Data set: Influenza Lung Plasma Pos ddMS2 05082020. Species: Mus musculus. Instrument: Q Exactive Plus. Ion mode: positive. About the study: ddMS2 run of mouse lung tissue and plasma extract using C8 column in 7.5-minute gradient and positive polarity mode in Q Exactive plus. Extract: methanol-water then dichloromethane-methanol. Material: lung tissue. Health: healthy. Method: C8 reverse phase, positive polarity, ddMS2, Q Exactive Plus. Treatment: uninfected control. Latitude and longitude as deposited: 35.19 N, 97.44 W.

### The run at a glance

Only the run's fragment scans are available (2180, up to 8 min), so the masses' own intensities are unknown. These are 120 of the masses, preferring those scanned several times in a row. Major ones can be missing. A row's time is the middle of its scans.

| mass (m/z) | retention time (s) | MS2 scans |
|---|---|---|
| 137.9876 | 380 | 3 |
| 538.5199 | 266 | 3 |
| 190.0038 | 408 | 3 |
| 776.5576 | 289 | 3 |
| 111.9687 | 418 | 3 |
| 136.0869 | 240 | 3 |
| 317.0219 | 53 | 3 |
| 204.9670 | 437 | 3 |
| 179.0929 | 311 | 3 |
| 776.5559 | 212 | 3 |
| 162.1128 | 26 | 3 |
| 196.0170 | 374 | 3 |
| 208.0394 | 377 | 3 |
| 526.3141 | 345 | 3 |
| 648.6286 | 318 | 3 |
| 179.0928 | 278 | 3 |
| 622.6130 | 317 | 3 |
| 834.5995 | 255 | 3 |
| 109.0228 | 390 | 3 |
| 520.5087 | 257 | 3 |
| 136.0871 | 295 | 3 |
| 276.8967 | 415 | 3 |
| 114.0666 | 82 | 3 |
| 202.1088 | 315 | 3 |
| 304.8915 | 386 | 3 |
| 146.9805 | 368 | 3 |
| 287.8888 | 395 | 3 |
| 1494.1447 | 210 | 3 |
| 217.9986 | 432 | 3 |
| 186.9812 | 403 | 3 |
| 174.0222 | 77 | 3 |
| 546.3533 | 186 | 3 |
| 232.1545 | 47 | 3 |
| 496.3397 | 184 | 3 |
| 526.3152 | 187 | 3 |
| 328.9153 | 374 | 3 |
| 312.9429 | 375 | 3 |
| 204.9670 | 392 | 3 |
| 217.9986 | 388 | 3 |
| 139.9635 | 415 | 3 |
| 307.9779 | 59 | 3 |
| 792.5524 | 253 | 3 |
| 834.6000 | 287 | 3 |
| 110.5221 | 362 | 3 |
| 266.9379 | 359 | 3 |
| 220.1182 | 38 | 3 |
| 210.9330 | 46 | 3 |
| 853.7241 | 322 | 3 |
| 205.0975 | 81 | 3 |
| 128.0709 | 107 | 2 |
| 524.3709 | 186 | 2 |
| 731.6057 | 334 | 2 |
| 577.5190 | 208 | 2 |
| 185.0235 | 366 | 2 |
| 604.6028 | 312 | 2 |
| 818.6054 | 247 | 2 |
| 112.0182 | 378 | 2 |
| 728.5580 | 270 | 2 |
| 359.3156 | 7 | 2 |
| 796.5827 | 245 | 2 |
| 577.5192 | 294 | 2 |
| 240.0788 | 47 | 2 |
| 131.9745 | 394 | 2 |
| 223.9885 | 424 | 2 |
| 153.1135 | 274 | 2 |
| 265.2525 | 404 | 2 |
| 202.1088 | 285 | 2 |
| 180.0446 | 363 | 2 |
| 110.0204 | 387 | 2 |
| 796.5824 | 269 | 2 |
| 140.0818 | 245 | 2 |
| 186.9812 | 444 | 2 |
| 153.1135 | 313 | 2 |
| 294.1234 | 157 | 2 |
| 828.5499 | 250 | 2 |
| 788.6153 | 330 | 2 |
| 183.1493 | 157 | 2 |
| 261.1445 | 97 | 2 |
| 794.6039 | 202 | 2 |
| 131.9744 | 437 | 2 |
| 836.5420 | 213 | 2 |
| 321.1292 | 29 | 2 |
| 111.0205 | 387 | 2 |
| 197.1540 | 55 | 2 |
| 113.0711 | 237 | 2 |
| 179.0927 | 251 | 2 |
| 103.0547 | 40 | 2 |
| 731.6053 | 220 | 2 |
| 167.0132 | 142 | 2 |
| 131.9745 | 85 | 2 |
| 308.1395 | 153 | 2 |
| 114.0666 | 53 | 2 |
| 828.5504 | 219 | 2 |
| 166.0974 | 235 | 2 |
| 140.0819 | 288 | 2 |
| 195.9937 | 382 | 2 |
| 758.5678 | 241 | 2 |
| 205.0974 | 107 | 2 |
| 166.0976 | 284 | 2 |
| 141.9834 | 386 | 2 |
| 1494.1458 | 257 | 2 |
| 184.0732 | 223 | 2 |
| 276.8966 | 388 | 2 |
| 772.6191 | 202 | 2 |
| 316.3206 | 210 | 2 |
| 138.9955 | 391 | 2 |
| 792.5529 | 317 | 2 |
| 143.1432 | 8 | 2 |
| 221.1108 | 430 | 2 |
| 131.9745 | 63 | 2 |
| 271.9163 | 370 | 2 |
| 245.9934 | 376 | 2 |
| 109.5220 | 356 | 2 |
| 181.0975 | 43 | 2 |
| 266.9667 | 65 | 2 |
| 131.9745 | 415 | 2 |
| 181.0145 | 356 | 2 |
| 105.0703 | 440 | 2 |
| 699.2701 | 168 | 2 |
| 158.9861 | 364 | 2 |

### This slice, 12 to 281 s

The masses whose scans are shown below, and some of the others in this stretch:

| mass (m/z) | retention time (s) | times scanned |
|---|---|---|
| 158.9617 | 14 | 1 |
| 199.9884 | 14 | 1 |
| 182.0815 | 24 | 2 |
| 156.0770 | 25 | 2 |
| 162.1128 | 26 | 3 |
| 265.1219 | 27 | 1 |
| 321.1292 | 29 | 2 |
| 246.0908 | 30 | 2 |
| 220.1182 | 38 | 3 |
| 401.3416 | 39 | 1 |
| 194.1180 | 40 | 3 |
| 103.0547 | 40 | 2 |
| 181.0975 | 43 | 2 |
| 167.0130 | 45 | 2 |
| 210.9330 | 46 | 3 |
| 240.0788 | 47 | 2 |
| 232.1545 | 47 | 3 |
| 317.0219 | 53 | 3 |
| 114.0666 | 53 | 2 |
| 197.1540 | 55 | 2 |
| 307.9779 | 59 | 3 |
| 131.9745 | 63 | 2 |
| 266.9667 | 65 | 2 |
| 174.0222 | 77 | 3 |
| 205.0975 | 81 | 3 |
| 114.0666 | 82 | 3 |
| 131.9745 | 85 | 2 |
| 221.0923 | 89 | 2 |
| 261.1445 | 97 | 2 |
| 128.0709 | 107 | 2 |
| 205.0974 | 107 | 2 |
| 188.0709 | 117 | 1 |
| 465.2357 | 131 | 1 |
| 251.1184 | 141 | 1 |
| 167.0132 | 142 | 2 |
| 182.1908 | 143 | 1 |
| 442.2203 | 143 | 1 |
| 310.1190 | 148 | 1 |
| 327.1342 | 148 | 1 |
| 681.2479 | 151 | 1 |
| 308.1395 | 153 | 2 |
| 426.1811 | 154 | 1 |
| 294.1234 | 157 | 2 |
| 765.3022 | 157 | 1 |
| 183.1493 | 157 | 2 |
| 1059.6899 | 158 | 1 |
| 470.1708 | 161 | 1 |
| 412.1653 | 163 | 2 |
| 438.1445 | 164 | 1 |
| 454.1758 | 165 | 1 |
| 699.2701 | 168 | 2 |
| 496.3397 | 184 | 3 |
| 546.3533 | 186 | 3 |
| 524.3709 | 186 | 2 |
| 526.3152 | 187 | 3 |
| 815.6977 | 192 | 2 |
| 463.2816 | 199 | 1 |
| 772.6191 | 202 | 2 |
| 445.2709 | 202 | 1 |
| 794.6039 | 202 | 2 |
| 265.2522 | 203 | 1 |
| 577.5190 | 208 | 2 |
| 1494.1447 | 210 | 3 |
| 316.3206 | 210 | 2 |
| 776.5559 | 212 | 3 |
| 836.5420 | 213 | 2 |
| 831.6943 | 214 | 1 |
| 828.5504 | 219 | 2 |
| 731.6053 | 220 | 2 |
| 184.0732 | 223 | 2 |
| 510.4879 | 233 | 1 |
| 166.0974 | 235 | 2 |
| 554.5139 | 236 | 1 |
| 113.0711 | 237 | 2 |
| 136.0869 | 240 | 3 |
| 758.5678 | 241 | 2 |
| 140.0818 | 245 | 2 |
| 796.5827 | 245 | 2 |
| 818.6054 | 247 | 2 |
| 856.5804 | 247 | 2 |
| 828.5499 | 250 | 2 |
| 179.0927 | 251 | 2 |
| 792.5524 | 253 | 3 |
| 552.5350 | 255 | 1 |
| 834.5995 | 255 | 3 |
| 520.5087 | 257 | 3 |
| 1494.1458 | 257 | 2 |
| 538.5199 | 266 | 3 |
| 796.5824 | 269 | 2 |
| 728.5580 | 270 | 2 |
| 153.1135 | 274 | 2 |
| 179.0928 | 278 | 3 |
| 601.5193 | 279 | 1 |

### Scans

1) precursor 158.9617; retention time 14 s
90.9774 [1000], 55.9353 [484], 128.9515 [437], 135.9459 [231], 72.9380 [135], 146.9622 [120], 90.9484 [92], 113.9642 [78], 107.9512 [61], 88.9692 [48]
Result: Likely salt cluster ion.

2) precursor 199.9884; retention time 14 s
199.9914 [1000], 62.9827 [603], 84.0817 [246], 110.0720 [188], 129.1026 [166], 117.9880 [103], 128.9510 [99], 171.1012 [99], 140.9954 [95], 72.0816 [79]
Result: Likely inorganic or metal-containing ion. A better scan would help confirm this.

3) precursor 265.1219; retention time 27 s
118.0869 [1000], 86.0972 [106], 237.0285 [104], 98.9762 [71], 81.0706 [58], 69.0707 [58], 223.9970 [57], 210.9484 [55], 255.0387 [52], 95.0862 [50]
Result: Fragments with one fitting formula: 118.0869 C5H12NO2+, 95.0862 C7H11+, 86.0972 C5H12N+, 81.0706 C6H9+, 69.0707 C5H9+. Candidate ion formulas, none certain: C10H21N2O4S+ 0.10.

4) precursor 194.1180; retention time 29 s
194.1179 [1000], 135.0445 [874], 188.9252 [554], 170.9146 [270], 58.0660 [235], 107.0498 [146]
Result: Tentatively (4-carboxyphenyl)methyl-trimethylazanium, C[N+](C)(C)Cc1ccc(C(=O)O)cc1 or a related isomer (C11H16NO2, [M]+). Likely class: Benzene and substituted derivatives.
Structure candidates for C11H16NO2 [M]+, most likely first:
  (4-carboxyphenyl)methyl-trimethylazanium, C[N+](C)(C)Cc1ccc(C(=O)O)cc1 (0.46)
  (3-carboxyphenyl)methyl-trimethylazanium, C[N+](C)(C)Cc1cccc(C(=O)O)c1 (0.03)
  other (0.51)
Peak formulas, by exact mass:
  58.0660: C3H8N+
  107.0498: C7H7O+ (C4H9NO lost)
  135.0445: C8H7O2+ (C3H9N lost)
  194.1179: C11H16NO2+ precursor

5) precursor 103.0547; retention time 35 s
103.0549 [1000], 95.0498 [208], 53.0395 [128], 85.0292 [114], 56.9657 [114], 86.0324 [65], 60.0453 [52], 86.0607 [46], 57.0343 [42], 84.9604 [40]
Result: Composition C8H7+; not identified further. A better scan would help confirm this.

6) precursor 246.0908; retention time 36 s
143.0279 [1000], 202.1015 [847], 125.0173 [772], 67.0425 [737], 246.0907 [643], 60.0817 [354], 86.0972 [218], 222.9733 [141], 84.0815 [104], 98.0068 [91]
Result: Neutral losses: CO2 to 202.1015. Candidate ion formulas, none certain: C9H16N3O3S+ 0.77. Top candidate: [M+H]+ of C9H15N3O3S. Under C9H16N3O3S+: assigned ions: 202.1015 C8H16N3OS+, 143.0279 C5H7N2OS+, 125.0173 C5H5N2S+, 98.0068 C4H4NS+, 86.0972 C5H12N+, 84.0815 C5H10N+, 60.0817 C3H10N+. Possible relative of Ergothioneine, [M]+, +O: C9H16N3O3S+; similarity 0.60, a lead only.

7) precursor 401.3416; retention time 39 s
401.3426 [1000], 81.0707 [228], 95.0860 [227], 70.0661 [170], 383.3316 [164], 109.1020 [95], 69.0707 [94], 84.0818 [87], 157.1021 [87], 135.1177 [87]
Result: Fragments with one fitting formula: 157.1021 C12H13+, 135.1177 C10H15+, 109.1020 C8H13+, 95.0860 C7H11+, 84.0818 C5H10N+, 81.0707 C6H9+, 70.0661 C4H8N+, 69.0707 C5H9+. Possible markers: 84.0818 (lysine or pipecolate immonium), 70.0661 (proline immonium).

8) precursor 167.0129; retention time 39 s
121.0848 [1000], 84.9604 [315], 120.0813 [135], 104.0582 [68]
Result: Likely inorganic or metal-containing ion. A better scan would help confirm this.

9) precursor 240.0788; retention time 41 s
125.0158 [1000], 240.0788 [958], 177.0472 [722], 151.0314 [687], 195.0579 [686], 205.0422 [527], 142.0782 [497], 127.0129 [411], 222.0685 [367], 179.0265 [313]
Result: [M+H]+ of C12H14ClNO2, probably Hydroxynorketamine, NC1(c2ccccc2Cl)CCCC(O)C1=O. Likely class: Benzene and substituted derivatives.
Structure candidates for C12H14ClNO2 [M+H]+, most likely first:
  Hydroxynorketamine, NC1(c2ccccc2Cl)CCCC(O)C1=O (0.71)
  2-amino-2-(2-chlorophenyl)-5-hydroxycyclohexan-1-one, NC1(c2ccccc2Cl)CCC(O)CC1=O (0.05)
  other (0.24)
Peak formulas, by exact mass:
  125.0158: C7H6Cl+ chlorobenzyl
  142.0782: C11H10+•
  151.0314: C9H8Cl+ (C3H7NO2 lost)
  177.0472: C11H10Cl+ (CH5NO2 lost)
  179.0265: C10H8ClO+ (C2H7NO lost)
  195.0579: C11H12ClO+ (CH3NO lost)
  205.0422: C12H10ClO+ (H2O + NH3 lost)
  222.0685: C12H13ClNO+ (H2O lost)
  240.0788: C12H15ClNO2+ precursor

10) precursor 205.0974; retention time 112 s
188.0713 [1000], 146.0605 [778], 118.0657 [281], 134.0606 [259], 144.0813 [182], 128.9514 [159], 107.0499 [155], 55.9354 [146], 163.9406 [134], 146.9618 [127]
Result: Ion C11H13N2O2+, likely [M+H]+ of C11H12N2O2; structure open.
Structure candidates for C11H12N2O2 [M+H]+, most likely first:
  Tryptophan, NC(Cc1c[nH]c2ccccc12)C(=O)O (0.28)
  2-(1H-indol-3-ylmethylamino)acetic acid, O=C(O)CNCc1c[nH]c2ccccc12 (0.16)
  other (0.56)
Peak formulas, by exact mass:
  107.0499: C7H7O+ (C4H6N2O lost)
  118.0657: C8H8N+ (C3H5NO2 lost)
  134.0606: C8H8NO+ (C3H5NO lost)
  144.0813: C10H10N+ (CH3NO2 lost)
  146.0605: C9H8NO+ (C2H5NO lost)
  188.0713: C11H10NO2+ (NH3 lost)

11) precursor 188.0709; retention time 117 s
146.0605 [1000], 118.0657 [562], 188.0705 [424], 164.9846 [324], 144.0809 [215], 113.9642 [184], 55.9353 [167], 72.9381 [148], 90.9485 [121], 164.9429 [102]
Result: Composition C11H10NO2+; not identified further.
Peak formulas, by exact mass:
  118.0657: C8H8N+ (C3H2O2 lost)
  144.0809: C10H10N+ (CO2 lost)
  146.0605: C9H8NO+ (C2H2O lost)
  188.0705: C11H10NO2+ precursor

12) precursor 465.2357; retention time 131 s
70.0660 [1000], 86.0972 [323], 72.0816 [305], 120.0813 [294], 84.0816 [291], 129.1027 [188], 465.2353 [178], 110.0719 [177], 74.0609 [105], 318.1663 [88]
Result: Ion C22H33N4O7+, likely [M+H]+ of C22H32N4O7; structure open. Likely class: Polypeptides.
Structure candidates for C22H32N4O7 [M+H]+, most likely first:
  CC(O)C(NC(=O)C(NC(=O)C1CCCN1C(=O)C(N)Cc1ccccc1)C(C)O)C(=O)O (in silico) (0.20)
  other (0.80)
Peak formulas, by exact mass:
  70.0660: C4H8N+
  72.0816: C4H10N+
  74.0609: C3H8NO+
  84.0816: C5H10N+
  86.0972: C5H12N+
  110.0719: C5H8N3+
  120.0813: C8H10N+
  129.1027: C6H13N2O+
  465.2353: C22H33N4O7+ precursor

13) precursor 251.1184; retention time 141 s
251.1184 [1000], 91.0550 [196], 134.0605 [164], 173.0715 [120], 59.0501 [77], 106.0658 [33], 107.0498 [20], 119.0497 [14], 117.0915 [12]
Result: Best ion formula, uncertain: C16H15N2O+. Likely class: Azoles.
Peak formulas, by exact mass:
  59.0501: C3H7O+
  91.0550: C7H7+
  106.0658: C7H8N+
  107.0498: C7H7O+
  119.0497: C8H7O+
  134.0605: C8H8NO+
  173.0715: C10H9N2O+ (C6H6 lost)
  251.1184: C16H15N2O+ precursor

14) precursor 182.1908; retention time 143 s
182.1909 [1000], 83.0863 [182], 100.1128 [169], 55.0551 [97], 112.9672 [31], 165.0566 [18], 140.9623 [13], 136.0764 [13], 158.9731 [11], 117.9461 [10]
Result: Composition C12H24N+; not identified further. Likely class: Organonitrogen compounds.
Peak formulas, by exact mass:
  55.0551: C4H7+
  83.0863: C6H11+ (C6H13N lost)
  100.1128: C6H14N+ (C6H10 lost)
  182.1909: C12H24N+ precursor

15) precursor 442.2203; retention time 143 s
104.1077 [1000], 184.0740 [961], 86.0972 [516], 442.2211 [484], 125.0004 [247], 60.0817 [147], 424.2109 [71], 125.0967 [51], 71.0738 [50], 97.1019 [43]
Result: Ion C18H37NO9P+, likely [M+H]+ of C18H36NO9P; structure open. Likely class: Glycerophospholipids.
Peak formulas, by exact mass:
  60.0817: C3H10N+
  86.0972: C5H12N+
  97.1019: C7H13+
  104.1077: C5H14NO+
  125.0004: C2H6O4P+
  125.0967: C8H13O+
  184.0740: C5H15NO4P+
  424.2109: C18H35NO8P+ (H2O lost)
  442.2211: C18H37NO9P+ precursor

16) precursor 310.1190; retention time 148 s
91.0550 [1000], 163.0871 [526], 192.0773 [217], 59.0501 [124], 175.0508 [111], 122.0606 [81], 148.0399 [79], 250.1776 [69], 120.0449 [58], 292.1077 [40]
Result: Best ion formula, uncertain: C17H16N3O3+.
Peak formulas, by exact mass:
  59.0501: C3H7O+
  91.0550: C7H7+
  120.0449: C7H6NO+
  122.0606: C7H8NO+
  148.0399: C8H6NO2+
  163.0871: C9H11N2O+
  175.0508: C9H7N2O2+
  192.0773: C9H10N3O2+

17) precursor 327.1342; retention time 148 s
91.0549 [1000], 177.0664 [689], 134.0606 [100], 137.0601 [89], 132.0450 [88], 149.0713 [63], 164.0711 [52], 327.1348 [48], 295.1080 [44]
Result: Composition C18H19N2O4+; not identified further.
Peak formulas, by exact mass:
  91.0549: C7H7+
  132.0450: C8H6NO+
  134.0606: C8H8NO+
  137.0601: C8H9O2+
  149.0713: C8H9N2O+
  164.0711: C9H10NO2+
  177.0664: C9H9N2O2+
  327.1348: C18H19N2O4+ precursor

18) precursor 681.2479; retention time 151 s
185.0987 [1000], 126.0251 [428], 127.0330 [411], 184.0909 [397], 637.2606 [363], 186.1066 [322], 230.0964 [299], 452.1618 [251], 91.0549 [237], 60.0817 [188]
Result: Neutral losses: CO2 to 637.2606. Fragments with one fitting formula: 91.0549 C7H7+, 60.0817 C3H10N+. Possible markers: 91.0549 (benzyl or tropylium).

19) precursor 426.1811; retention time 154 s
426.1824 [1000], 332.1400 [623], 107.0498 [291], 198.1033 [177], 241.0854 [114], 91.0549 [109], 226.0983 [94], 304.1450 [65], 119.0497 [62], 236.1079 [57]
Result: Ion C26H24N3O3+, likely [M+H]+ of C26H23N3O3; structure open.
Structure candidates for C26H23N3O3 [M+H]+, most likely first:
  Oc1ccc(Cc2nc3n(c2O)CC(c2ccc(O)cc2)N=C3Cc2ccccc2)cc1 (0.47)
  other (0.53)
Peak formulas, by exact mass:
  91.0549: C7H7+
  107.0498: C7H7O+
  119.0497: C8H7O+
  198.1033: C12H12N3+
  226.0983: C13H12N3O+
  236.1079: C16H14NO+
  241.0854: C13H11N3O2+•
  304.1450: C19H18N3O+
  332.1400: C20H18N3O2+ (C6H6O lost)
  426.1824: C26H24N3O3+ precursor

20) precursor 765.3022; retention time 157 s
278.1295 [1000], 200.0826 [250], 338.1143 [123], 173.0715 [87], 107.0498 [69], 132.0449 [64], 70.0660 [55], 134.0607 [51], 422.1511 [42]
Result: Fragments with one fitting formula: 107.0498 C7H7O+, 70.0660 C4H8N+.

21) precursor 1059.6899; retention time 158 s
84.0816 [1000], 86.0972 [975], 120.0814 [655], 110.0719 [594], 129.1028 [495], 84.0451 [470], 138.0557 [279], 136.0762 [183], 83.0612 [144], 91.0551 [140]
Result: Fragments with one fitting formula: 138.0557 C7H8NO2+, 120.0814 C8H10N+, 110.0719 C5H8N3+, 91.0551 C7H7+, 86.0972 C5H12N+, 84.0816 C5H10N+, 84.0451 C4H6NO+, 83.0612 C4H7N2+. Possible markers: 120.0814 (phenylalanine immonium), 110.0719 (histidine immonium), 84.0816 (lysine or pipecolate immonium).

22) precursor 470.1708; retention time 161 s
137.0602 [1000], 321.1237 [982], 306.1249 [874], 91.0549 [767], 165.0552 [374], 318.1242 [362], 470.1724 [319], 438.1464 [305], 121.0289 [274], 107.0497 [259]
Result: Composition C27H24N3O5+; not identified further.
Structure candidates for C27H23N3O5 [M+H]+, most likely first:
  COC(c1ccc(O)cc1)C1(O)N=C2C(Cc3ccccc3)=NC(c3ccc(O)cc3)=CN2C1=O (in silico) (0.15)
  COOC1(Cc2ccc(O)cc2)N=C2C(Cc3ccccc3)=NC(c3ccc(O)cc3)=CN2C1=O (0.03)
  other (0.82)
Peak formulas, by exact mass:
  91.0549: C7H7+
  107.0497: C7H7O+
  121.0289: C7H5O2+
  137.0602: C8H9O2+
  165.0552: C9H9O3+
  306.1249: C18H16N3O2+
  318.1242: C19H16N3O2+
  438.1464: C26H20N3O4+ (CH4O lost)
  470.1724: C27H24N3O5+ precursor

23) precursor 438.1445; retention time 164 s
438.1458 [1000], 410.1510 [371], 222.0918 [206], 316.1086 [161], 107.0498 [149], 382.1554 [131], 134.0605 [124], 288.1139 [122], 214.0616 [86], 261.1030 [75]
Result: Ion C26H20N3O4+, likely [M+H]+ of C26H19N3O4; structure open.
Structure candidates for C26H19N3O4 [M+H]+, most likely first:
  O=C1C(=Cc2ccc(O)cc2)N=C2C(Cc3cccc(O)c3)=NC(c3ccc(O)cc3)=CN12 (in silico) (0.06)
  O=C1C(=Cc2ccc(O)c(O)c2)N=C2C(Cc3ccccc3)=NC(c3ccc(O)cc3)=CN12 (in silico) (0.06)
  other (0.88)
Peak formulas, by exact mass:
  107.0498: C7H7O+
  134.0605: C8H8NO+
  214.0616: C11H8N3O2+
  222.0918: C15H12NO+
  261.1030: C17H13N2O+
  288.1139: C18H14N3O+
  316.1086: C19H14N3O2+
  410.1510: C25H20N3O3+ (CO lost)
  438.1458: C26H20N3O4+ precursor

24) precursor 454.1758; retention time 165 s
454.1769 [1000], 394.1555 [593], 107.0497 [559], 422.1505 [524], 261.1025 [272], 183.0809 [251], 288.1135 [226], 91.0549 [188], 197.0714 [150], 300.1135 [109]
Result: Composition C27H24N3O4+; not identified further. Possibly formed in the source.
Peak formulas, by exact mass:
  91.0549: C7H7+
  107.0497: C7H7O+
  183.0809: C13H11O+
  197.0714: C12H9N2O+
  261.1025: C17H13N2O+
  288.1135: C18H14N3O+
  300.1135: C19H14N3O+
  394.1555: C25H20N3O2+ (C2H4O2 lost)
  422.1505: C26H20N3O3+ (CH4O lost)
  454.1769: C27H24N3O4+ precursor

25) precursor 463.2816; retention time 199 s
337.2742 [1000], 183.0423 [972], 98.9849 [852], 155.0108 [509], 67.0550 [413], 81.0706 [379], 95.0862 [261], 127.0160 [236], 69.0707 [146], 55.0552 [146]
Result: Tentatively CCCCCC=CCC=CCCCCCCCC(=O)OCC(O)COP(=O)(O)OCC or a related isomer (C23H43O7P, [M+H]+). Likely class: Glycerophospholipids.
Peak formulas, by exact mass:
  55.0552: C4H7+
  67.0550: C5H7+
  69.0707: C5H9+
  81.0706: C6H9+
  95.0862: C7H11+
  98.9849: H4O4P+
  127.0160: C2H8O4P+
  155.0108: C3H8O5P+
  183.0423: C5H12O5P+
  337.2742: C21H37O3+

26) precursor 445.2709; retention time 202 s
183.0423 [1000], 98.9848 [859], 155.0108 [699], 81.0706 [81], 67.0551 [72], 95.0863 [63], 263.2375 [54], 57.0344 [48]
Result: Appears at about the same time as scan 25, and the two masses fit one molecule, C23H43O7P, as [M+H]+ there and [M+H-H2O]+ here. So this ion is probably C23H42O6P+.
Peak formulas, by exact mass:
  57.0344: C3H5O+
  67.0551: C5H7+
  81.0706: C6H9+
  95.0863: C7H11+
  98.9848: H4O4P+
  155.0108: C3H8O5P+
  183.0423: C5H12O5P+
  263.2375: C18H31O+

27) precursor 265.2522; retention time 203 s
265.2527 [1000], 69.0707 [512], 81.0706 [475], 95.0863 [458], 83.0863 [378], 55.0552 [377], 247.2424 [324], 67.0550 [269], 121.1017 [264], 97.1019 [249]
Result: Composition C18H33O+; not identified further. Likely class: Fatty Acyls.
Peak formulas, by exact mass:
  55.0552: C4H7+
  67.0550: C5H7+
  69.0707: C5H9+
  81.0706: C6H9+
  83.0863: C6H11+
  95.0863: C7H11+
  97.1019: C7H13+
  121.1017: C9H13+
  247.2424: C18H31+ (H2O lost)
  265.2527: C18H33O+ precursor

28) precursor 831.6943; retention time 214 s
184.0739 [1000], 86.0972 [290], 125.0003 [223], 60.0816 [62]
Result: Composition C47H96N2O7P+; not identified further. Another ion of the same compound would help confirm this.
Peak formulas, by exact mass:
  60.0816: C3H10N+
  86.0972: C5H12N+
  125.0003: C2H6O4P+
  184.0739: C5H15NO4P+

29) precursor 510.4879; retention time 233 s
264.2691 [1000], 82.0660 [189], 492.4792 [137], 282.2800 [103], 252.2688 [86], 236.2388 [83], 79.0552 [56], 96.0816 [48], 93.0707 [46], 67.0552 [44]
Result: Fragments are those of a ceramide. Mass fits Cer 18:1;O2/14:0, C32H63NO3, as [M+H]+.
Peak formulas, by exact mass:
  67.0552: C5H7+
  79.0552: C6H7+
  82.0660: C5H8N+
  93.0707: C7H9+
  96.0816: C6H10N+
  236.2388: C16H30N+
  264.2691: C18H34N+
  282.2800: C18H36NO+
  492.4792: C32H62NO2+ (H2O lost)

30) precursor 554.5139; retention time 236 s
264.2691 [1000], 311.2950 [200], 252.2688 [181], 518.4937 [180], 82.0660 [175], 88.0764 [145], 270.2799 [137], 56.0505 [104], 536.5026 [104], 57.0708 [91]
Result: Ion C34H68NO4+, likely [M+H]+ of C34H67NO4; structure open. Likely class: Sphingolipids.
Peak formulas, by exact mass:
  56.0505: C3H6N+
  57.0708: C4H9+
  82.0660: C5H8N+
  88.0764: C4H10NO+
  264.2691: C18H34N+
  270.2799: C17H36NO+
  311.2950: C20H39O2+

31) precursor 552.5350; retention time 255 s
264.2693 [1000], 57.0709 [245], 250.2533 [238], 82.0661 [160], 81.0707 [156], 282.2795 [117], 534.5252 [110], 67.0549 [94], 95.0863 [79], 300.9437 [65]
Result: ceramide; Cer 18:1;O2/17:0; C35H69NO3; [M+H]+.
Peak formulas, by exact mass:
  57.0709: C4H9+
  67.0549: C5H7+
  81.0707: C6H9+
  82.0661: C5H8N+
  95.0863: C7H11+
  250.2533: C17H32N+
  264.2693: C18H34N+
  282.2795: C18H36NO+
  534.5252: C35H68NO2+ (H2O lost)

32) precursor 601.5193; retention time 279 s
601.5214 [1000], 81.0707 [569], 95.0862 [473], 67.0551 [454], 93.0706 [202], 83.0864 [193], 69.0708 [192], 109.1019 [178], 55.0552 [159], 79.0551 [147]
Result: Composition C39H69O4+; not identified further. Likely class: Glycerolipids.
Peak formulas, by exact mass:
  55.0552: C4H7+
  67.0551: C5H7+
  69.0708: C5H9+
  79.0551: C6H7+
  81.0707: C6H9+
  83.0864: C6H11+
  93.0706: C7H9+
  95.0862: C7H11+
  109.1019: C8H13+
  601.5214: C39H69O4+ precursor

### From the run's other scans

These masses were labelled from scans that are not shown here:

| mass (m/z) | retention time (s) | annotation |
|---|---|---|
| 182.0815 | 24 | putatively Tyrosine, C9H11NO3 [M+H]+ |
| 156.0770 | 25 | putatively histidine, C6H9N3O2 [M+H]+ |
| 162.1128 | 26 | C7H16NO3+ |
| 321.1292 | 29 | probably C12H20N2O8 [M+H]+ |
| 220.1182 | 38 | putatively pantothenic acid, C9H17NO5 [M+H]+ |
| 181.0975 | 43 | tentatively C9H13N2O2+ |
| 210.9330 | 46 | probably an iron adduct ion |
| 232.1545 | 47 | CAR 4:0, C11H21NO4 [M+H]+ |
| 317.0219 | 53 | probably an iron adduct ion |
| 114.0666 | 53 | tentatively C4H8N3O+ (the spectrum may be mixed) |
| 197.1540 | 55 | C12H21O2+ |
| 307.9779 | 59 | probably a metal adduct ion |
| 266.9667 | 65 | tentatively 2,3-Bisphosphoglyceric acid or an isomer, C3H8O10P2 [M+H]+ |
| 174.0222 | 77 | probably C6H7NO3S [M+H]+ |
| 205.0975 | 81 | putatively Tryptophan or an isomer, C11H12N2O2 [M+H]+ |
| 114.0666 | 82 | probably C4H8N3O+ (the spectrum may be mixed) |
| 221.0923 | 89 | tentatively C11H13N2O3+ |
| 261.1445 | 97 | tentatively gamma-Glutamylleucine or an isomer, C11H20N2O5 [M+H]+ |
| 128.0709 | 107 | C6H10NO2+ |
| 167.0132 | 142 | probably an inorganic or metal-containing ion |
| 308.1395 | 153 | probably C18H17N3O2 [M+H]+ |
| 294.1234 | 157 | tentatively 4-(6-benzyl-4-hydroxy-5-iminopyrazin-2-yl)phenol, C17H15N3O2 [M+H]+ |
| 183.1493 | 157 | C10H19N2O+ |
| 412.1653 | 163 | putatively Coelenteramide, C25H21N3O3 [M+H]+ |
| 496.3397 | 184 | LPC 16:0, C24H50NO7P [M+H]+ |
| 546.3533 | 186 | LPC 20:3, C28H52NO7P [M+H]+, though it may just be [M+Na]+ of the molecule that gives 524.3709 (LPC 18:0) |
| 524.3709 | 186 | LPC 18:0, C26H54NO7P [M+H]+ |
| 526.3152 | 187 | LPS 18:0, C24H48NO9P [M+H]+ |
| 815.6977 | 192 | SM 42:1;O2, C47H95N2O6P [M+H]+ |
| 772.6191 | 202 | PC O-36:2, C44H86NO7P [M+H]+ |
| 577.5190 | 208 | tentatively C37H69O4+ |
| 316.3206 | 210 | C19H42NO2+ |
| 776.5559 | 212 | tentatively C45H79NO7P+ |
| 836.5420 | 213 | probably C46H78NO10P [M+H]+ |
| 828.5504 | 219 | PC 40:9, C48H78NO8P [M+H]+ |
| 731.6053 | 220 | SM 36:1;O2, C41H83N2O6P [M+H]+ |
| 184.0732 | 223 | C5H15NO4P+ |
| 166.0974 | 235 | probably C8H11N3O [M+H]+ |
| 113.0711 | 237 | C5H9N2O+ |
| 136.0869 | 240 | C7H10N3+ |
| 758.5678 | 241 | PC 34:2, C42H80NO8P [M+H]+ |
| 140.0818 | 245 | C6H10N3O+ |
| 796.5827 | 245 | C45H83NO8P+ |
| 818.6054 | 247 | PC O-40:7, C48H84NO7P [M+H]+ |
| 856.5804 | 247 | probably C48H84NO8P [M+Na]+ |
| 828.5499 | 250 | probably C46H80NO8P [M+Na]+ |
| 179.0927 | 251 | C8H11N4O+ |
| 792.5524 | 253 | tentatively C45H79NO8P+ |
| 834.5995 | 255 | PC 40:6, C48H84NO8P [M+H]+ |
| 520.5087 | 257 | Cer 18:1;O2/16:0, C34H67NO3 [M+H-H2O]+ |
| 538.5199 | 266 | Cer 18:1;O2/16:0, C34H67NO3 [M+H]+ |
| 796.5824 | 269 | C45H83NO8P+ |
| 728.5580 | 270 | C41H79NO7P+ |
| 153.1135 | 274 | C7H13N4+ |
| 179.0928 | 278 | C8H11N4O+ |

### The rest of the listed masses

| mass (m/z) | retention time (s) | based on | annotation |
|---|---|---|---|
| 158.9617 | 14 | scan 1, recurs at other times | probably a salt cluster ion (perhaps background, or a peak's tail) |
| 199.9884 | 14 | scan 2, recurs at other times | probably an inorganic or metal-containing ion (perhaps background, or a peak's tail) |
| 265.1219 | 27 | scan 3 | no label |
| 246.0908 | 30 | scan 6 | no label |
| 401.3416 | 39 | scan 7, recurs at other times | no label (perhaps background, or a peak's tail) |
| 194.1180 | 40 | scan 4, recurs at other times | tentatively (4-carboxyphenyl)methyl-trimethylazanium or an isomer, C11H16NO2 [M]+, usually a lab contaminant (perhaps background, or a peak's tail) |
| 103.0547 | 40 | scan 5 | probably C8H7+ |
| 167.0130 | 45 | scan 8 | probably an inorganic or metal-containing ion |
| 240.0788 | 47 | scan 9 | likely Hydroxynorketamine, C12H14ClNO2 [M+H]+ |
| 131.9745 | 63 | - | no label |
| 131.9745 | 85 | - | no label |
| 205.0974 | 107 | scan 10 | probably C11H12N2O2 [M+H]+ |
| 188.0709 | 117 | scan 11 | C11H10NO2+ |
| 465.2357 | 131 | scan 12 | probably C22H32N4O7 [M+H]+ |
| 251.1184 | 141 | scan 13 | tentatively C16H15N2O+ |
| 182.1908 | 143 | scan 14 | C12H24N+ |
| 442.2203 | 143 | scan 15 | probably C18H36NO9P [M+H]+ |
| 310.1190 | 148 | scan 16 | tentatively C17H16N3O3+ |
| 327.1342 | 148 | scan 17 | C18H19N2O4+ |
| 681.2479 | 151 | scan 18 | no label |
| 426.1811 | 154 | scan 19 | probably C26H23N3O3 [M+H]+ |
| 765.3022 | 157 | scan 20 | no label |
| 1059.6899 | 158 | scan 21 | no label |
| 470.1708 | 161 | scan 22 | C27H24N3O5+ |
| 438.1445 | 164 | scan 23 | probably C26H19N3O4 [M+H]+ |
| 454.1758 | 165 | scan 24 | C27H24N3O4+ |
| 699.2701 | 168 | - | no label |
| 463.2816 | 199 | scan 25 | tentatively CCCCCC=CCC=CCCCCCCCC(=O)OCC(O)COP(=O)(O)OCC or an isomer, C23H43O7P [M+H]+ |
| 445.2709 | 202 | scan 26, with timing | probably [M+H-H2O]+ of the molecule that gives 463.2816 (tentatively CCCCCC=CCC=CCCCCCCCC(=O)OCC(O)COP(=O)(O)OCC or an isomer) |
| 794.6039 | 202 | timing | probably [M+Na]+ of the molecule that gives 772.6191 (PC O-36:2) |
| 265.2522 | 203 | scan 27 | C18H33O+ |
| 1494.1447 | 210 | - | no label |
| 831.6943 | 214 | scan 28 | probably C47H96N2O7P+ |
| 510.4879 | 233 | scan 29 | Cer 18:1;O2/14:0, C32H63NO3 [M+H]+ |
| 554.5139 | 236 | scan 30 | probably C34H67NO4 [M+H]+ |
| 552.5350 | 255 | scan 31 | Cer 18:1;O2/17:0, C35H69NO3 [M+H]+ |
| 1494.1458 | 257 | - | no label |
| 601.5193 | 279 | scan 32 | C39H69O4+ |

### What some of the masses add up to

- At 199 s, 2 masses probably come from one molecule, tentatively CCCCCC=CCC=CCCCCCCCC(=O)OCC(O)COP(=O)(O)OCC or an isomer (C23H43O7P): 463.2816 [M+H]+ and 445.2709 [M+H-H2O]+.
- At 202 s, 2 masses probably come from one molecule, PC O-36:2 (C44H86NO7P): 772.6191 [M+H]+ and 794.6039 [M+Na]+.